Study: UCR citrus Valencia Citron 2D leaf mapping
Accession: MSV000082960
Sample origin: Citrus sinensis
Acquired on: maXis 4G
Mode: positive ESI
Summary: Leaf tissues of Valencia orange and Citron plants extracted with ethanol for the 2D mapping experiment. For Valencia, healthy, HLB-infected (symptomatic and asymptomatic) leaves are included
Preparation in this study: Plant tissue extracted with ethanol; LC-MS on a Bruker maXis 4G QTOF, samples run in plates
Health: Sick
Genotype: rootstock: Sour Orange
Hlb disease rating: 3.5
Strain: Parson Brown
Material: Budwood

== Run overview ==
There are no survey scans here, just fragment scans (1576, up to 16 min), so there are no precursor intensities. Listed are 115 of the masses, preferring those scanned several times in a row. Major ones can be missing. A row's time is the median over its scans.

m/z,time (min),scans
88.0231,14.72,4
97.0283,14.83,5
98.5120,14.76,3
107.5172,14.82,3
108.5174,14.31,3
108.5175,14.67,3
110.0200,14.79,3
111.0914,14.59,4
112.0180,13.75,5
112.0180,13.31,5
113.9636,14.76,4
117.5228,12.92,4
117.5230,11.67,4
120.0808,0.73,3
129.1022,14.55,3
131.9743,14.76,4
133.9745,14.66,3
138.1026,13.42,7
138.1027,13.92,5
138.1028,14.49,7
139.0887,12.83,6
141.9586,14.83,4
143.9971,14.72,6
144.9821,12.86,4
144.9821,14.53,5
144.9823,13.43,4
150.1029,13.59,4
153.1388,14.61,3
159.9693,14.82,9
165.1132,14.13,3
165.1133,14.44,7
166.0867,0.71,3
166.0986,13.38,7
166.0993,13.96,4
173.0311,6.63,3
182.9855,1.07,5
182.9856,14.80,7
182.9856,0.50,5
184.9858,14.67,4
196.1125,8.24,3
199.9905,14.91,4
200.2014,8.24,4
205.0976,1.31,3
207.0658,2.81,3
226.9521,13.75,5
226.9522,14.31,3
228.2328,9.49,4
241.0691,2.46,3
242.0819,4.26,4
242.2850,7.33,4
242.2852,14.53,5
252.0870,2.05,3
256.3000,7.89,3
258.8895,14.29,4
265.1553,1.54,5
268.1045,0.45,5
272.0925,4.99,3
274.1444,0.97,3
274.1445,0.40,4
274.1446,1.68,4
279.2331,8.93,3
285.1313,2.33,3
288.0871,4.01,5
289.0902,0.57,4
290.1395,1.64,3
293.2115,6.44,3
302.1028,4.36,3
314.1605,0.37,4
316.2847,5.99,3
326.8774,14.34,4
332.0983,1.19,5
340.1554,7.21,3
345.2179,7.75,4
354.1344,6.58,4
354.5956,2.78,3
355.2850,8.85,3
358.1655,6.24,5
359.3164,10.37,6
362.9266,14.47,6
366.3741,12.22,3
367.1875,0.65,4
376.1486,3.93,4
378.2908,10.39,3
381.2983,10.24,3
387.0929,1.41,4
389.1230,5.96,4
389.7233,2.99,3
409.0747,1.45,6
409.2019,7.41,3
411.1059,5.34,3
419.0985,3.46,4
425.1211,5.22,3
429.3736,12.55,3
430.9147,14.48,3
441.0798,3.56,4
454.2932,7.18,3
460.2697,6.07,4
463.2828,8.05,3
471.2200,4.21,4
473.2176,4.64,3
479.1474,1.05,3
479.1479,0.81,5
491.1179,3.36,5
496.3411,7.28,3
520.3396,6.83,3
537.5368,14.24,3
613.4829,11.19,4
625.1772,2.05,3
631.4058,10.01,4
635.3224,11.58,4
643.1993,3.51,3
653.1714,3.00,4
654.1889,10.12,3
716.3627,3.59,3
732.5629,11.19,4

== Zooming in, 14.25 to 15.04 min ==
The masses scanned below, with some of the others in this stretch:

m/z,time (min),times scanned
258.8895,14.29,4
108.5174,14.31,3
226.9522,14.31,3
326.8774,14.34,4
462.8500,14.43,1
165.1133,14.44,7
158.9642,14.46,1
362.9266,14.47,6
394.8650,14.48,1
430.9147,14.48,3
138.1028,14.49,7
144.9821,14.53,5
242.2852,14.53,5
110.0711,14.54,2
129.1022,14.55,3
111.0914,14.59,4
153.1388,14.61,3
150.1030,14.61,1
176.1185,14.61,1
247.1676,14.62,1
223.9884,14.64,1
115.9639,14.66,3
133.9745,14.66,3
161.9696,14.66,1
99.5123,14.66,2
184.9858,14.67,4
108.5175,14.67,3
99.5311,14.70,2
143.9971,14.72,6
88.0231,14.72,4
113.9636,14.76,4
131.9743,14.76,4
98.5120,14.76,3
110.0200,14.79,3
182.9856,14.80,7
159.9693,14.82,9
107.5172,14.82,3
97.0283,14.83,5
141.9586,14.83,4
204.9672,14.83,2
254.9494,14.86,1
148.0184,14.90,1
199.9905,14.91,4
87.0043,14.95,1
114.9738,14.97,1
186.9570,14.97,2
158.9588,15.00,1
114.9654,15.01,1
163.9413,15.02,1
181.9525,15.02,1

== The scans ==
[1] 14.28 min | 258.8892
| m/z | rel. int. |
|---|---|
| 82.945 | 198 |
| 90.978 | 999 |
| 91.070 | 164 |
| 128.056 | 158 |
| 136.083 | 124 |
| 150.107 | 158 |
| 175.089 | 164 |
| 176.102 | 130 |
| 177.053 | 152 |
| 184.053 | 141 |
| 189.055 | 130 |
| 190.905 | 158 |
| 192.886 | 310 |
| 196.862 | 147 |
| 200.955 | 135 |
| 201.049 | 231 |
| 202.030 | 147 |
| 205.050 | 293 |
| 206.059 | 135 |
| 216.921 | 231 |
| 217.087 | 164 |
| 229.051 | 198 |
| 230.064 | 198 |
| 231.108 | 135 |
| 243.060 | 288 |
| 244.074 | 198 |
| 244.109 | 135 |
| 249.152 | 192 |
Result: Likely salt cluster ion: CH5O4Cl2Na3K+. This scan alone may not settle the call.

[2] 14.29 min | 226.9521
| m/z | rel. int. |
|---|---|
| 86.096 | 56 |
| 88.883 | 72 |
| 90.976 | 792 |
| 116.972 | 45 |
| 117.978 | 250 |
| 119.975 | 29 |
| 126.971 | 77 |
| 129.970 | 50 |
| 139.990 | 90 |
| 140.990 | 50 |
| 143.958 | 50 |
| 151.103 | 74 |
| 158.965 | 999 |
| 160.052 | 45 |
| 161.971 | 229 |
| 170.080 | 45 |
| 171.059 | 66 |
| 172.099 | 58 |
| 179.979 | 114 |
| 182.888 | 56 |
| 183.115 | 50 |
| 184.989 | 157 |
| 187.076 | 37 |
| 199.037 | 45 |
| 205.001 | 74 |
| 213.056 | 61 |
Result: Reads as salt cluster ion.

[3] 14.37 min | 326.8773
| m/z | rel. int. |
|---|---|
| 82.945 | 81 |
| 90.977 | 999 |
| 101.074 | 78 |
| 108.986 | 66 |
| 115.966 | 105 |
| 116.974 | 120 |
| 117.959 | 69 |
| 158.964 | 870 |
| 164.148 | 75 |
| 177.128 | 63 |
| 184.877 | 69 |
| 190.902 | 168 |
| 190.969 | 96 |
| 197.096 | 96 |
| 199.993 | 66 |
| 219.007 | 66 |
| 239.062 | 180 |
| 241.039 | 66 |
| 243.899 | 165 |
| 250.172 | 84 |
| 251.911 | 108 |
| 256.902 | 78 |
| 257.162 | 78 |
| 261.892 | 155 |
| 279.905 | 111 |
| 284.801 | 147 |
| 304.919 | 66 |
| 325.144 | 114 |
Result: Reads as inorganic or metal-containing ion. This scan alone may not settle the call.

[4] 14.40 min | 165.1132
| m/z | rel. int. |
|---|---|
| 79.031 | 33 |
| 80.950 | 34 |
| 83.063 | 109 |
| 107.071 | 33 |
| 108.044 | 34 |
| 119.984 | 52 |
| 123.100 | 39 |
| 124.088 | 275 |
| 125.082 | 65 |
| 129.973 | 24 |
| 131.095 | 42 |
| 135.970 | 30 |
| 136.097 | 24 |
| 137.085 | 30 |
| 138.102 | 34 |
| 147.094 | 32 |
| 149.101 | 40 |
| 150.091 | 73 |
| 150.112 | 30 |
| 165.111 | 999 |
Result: Precursor loses HCN to 138.102.

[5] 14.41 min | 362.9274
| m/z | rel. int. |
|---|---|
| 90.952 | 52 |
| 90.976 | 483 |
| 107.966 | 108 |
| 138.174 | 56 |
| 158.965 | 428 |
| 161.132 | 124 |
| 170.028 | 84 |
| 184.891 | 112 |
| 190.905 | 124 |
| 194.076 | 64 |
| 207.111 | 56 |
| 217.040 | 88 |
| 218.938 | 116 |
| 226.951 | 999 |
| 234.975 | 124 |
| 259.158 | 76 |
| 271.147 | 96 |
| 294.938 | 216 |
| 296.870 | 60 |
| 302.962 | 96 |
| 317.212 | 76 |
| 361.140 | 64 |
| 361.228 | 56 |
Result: Reads as salt cluster ion. This scan alone may not settle the call.

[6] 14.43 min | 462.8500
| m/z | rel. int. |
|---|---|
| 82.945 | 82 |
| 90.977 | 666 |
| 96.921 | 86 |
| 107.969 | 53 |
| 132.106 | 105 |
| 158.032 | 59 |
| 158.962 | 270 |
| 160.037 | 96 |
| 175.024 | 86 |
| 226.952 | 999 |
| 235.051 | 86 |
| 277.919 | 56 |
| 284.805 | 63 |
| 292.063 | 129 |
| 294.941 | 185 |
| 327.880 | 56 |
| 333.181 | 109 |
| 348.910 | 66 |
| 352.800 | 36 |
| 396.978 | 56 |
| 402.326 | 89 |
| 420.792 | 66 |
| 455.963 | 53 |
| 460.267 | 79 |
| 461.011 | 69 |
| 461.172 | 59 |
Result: Reads as inorganic or metal-containing ion. This scan alone may not settle the call.

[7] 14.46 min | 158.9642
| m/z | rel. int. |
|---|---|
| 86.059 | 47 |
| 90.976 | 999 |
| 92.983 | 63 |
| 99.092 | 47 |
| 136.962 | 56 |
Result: Reads as salt cluster ion. This scan alone may not settle the call.

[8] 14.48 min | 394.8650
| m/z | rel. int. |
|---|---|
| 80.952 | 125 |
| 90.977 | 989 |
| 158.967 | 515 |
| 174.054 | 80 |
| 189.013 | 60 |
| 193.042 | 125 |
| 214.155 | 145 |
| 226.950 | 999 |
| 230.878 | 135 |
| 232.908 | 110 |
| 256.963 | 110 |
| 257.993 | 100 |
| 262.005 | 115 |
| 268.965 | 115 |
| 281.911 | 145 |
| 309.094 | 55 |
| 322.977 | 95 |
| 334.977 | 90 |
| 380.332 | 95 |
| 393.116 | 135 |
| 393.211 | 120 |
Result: Reads as inorganic or metal-containing ion.

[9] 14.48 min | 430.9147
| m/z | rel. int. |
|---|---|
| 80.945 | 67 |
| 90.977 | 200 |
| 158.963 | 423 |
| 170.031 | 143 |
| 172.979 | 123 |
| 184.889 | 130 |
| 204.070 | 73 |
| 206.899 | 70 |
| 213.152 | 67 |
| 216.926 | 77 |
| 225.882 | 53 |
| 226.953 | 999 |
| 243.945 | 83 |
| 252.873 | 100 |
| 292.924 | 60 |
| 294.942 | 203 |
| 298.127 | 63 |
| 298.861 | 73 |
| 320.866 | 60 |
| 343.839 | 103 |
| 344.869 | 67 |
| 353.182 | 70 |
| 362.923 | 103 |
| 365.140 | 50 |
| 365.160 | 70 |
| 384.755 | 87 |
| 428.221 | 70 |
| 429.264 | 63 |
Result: Reads as salt cluster ion. This scan alone may not settle the call.

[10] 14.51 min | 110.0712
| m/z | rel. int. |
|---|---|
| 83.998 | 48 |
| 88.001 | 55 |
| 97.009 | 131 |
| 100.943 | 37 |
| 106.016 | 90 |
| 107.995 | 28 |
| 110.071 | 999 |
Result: Composition C5H8N3+; not identified further. This scan alone may not settle the call.

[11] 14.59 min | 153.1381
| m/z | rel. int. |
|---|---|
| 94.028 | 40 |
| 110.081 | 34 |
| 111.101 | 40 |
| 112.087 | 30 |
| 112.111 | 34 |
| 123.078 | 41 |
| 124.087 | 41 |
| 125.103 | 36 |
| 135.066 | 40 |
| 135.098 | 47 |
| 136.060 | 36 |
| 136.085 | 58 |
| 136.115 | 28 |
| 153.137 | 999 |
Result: Best ion formula, uncertain: C9H17N2+. This scan alone may not settle the call.

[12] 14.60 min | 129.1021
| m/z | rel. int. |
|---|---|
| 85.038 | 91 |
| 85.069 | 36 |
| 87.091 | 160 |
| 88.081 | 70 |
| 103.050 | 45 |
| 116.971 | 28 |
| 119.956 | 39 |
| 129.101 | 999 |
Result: Likely formula C6H12N2O ([M+H]+, ion C6H13N2O+).

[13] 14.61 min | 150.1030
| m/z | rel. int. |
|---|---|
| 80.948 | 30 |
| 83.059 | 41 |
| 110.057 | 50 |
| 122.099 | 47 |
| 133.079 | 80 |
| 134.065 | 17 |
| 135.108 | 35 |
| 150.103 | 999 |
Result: Composition C8H12N3+; not identified further. This scan alone may not settle the call.

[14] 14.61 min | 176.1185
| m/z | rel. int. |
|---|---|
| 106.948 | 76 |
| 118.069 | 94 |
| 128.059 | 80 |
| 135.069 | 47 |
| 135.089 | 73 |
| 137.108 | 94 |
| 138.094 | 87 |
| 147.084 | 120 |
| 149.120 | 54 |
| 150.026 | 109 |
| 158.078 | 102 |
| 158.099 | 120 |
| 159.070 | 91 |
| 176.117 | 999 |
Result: Best ion formula, uncertain: C10H14N3+. This scan alone may not settle the call.

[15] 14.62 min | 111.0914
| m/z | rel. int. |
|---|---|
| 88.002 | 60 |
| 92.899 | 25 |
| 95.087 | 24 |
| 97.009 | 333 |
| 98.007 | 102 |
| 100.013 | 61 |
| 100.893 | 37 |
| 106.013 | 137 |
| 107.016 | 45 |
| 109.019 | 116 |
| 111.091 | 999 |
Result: Best ion formula, uncertain: C6H11N2+. This scan alone may not settle the call.

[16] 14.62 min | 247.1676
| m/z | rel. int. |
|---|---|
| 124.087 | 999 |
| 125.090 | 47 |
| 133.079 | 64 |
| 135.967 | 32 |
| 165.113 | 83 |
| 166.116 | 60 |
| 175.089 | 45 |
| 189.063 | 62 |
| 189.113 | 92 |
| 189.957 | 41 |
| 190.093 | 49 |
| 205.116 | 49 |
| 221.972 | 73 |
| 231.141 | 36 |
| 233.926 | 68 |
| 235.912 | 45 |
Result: Best ion formula, uncertain: C12H19N6+. This scan alone may not settle the call.
Peak formulas, by exact mass: 124.087 = C6H10N3+; 165.113 = C8H13N4+ loss of C4H6N2; 189.113 = C10H13N4+ loss of C2H6N2

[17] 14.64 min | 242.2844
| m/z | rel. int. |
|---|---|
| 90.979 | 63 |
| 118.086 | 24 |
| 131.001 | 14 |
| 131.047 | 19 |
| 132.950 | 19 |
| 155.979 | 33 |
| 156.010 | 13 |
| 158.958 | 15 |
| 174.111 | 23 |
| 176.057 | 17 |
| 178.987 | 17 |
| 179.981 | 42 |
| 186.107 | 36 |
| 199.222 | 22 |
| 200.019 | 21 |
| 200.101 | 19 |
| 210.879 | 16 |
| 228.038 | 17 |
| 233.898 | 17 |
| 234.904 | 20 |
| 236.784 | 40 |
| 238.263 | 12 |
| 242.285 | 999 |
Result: Best ion formula, uncertain: C16H36N+.

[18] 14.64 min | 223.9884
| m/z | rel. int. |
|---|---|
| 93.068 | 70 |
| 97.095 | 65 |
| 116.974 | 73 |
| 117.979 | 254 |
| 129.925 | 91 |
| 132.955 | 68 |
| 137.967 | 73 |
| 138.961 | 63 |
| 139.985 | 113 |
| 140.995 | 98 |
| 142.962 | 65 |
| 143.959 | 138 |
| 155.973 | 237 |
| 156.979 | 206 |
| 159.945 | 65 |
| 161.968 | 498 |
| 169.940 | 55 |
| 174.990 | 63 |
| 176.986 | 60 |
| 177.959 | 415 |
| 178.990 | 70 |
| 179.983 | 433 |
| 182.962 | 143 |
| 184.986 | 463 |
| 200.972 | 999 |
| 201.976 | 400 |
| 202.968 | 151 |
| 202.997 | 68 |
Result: Reads as inorganic or metal-containing ion.

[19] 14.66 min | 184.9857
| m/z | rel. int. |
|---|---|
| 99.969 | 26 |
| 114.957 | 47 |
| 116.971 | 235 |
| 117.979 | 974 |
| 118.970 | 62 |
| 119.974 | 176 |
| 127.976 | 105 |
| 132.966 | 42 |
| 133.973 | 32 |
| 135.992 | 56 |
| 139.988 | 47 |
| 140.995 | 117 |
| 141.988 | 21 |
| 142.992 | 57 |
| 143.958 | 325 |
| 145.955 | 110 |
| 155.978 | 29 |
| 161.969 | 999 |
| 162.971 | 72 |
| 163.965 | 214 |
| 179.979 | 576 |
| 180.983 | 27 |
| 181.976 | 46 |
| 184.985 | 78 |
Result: Reads as inorganic or metal-containing ion.

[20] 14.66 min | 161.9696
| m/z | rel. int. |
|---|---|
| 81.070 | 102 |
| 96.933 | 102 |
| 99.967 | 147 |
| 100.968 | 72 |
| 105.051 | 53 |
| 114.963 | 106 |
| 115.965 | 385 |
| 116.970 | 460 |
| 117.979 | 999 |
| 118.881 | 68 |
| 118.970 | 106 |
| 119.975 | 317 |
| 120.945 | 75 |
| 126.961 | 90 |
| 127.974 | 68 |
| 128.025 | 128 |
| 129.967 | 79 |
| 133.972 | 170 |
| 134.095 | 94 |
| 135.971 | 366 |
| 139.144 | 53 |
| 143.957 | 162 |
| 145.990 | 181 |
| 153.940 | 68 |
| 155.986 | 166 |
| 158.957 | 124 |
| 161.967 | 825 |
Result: Reads as inorganic or metal-containing ion. This scan alone may not settle the call.

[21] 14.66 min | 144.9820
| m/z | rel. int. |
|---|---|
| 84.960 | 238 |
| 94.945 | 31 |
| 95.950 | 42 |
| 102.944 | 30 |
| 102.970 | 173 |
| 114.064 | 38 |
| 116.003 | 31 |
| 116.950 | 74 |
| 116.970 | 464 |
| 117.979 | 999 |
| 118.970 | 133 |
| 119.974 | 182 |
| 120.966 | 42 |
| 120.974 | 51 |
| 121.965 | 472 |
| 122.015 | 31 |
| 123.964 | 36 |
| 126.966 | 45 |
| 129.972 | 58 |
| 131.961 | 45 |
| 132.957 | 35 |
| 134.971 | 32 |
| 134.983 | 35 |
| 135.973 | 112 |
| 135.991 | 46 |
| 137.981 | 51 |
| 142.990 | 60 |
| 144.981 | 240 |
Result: Reads as inorganic or metal-containing ion.

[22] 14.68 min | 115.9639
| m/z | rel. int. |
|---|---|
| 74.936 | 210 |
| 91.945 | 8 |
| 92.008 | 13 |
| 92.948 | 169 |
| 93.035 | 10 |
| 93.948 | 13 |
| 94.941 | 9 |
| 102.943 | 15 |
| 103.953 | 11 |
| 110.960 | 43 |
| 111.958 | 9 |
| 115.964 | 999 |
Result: Reads as inorganic or metal-containing ion.

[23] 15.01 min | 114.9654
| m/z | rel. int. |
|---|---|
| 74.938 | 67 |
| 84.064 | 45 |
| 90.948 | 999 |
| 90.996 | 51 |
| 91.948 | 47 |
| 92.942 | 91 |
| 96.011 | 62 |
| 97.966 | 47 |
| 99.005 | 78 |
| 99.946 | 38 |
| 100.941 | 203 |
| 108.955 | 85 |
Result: Reads as inorganic or metal-containing ion.

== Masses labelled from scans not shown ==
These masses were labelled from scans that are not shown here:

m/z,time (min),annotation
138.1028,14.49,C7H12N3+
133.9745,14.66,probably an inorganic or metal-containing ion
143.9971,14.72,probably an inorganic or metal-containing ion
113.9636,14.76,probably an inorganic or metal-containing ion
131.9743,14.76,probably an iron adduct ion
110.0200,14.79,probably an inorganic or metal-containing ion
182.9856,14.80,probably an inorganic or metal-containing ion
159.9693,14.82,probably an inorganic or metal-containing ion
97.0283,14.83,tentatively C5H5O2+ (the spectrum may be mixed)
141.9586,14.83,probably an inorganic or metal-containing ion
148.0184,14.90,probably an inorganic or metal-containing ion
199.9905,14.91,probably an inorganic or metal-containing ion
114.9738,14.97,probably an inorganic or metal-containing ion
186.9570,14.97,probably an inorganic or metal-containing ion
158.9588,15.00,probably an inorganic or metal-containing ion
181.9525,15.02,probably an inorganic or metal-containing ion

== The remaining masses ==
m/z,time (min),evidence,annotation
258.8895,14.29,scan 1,probably a salt cluster ion
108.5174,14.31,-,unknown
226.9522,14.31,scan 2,probably a salt cluster ion
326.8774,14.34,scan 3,probably an inorganic or metal-containing ion
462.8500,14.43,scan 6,probably an inorganic or metal-containing ion
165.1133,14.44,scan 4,unknown
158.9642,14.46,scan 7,probably a salt cluster ion
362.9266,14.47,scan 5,probably a salt cluster ion
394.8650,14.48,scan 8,probably an inorganic or metal-containing ion
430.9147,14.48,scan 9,probably a salt cluster ion
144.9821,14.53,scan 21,probably an inorganic or metal-containing ion
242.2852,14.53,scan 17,tentatively C16H36N+
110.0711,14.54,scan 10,probably C5H8N3+
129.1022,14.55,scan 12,probably C6H12N2O [M+H]+
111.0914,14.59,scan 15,tentatively C6H11N2+
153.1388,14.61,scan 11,tentatively C9H17N2+
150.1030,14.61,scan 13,probably C8H12N3+
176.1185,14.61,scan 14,tentatively C10H14N3+
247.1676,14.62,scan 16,tentatively C12H19N6+
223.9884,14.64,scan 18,probably an inorganic or metal-containing ion
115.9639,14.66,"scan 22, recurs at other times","probably an inorganic or metal-containing ion (perhaps background, or a peak's tail)"
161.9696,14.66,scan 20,probably an inorganic or metal-containing ion
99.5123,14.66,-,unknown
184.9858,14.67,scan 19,probably an inorganic or metal-containing ion
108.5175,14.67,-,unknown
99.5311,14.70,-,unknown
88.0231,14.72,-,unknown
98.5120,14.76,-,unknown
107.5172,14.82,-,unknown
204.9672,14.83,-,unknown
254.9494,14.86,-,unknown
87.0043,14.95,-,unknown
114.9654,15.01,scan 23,probably an inorganic or metal-containing ion
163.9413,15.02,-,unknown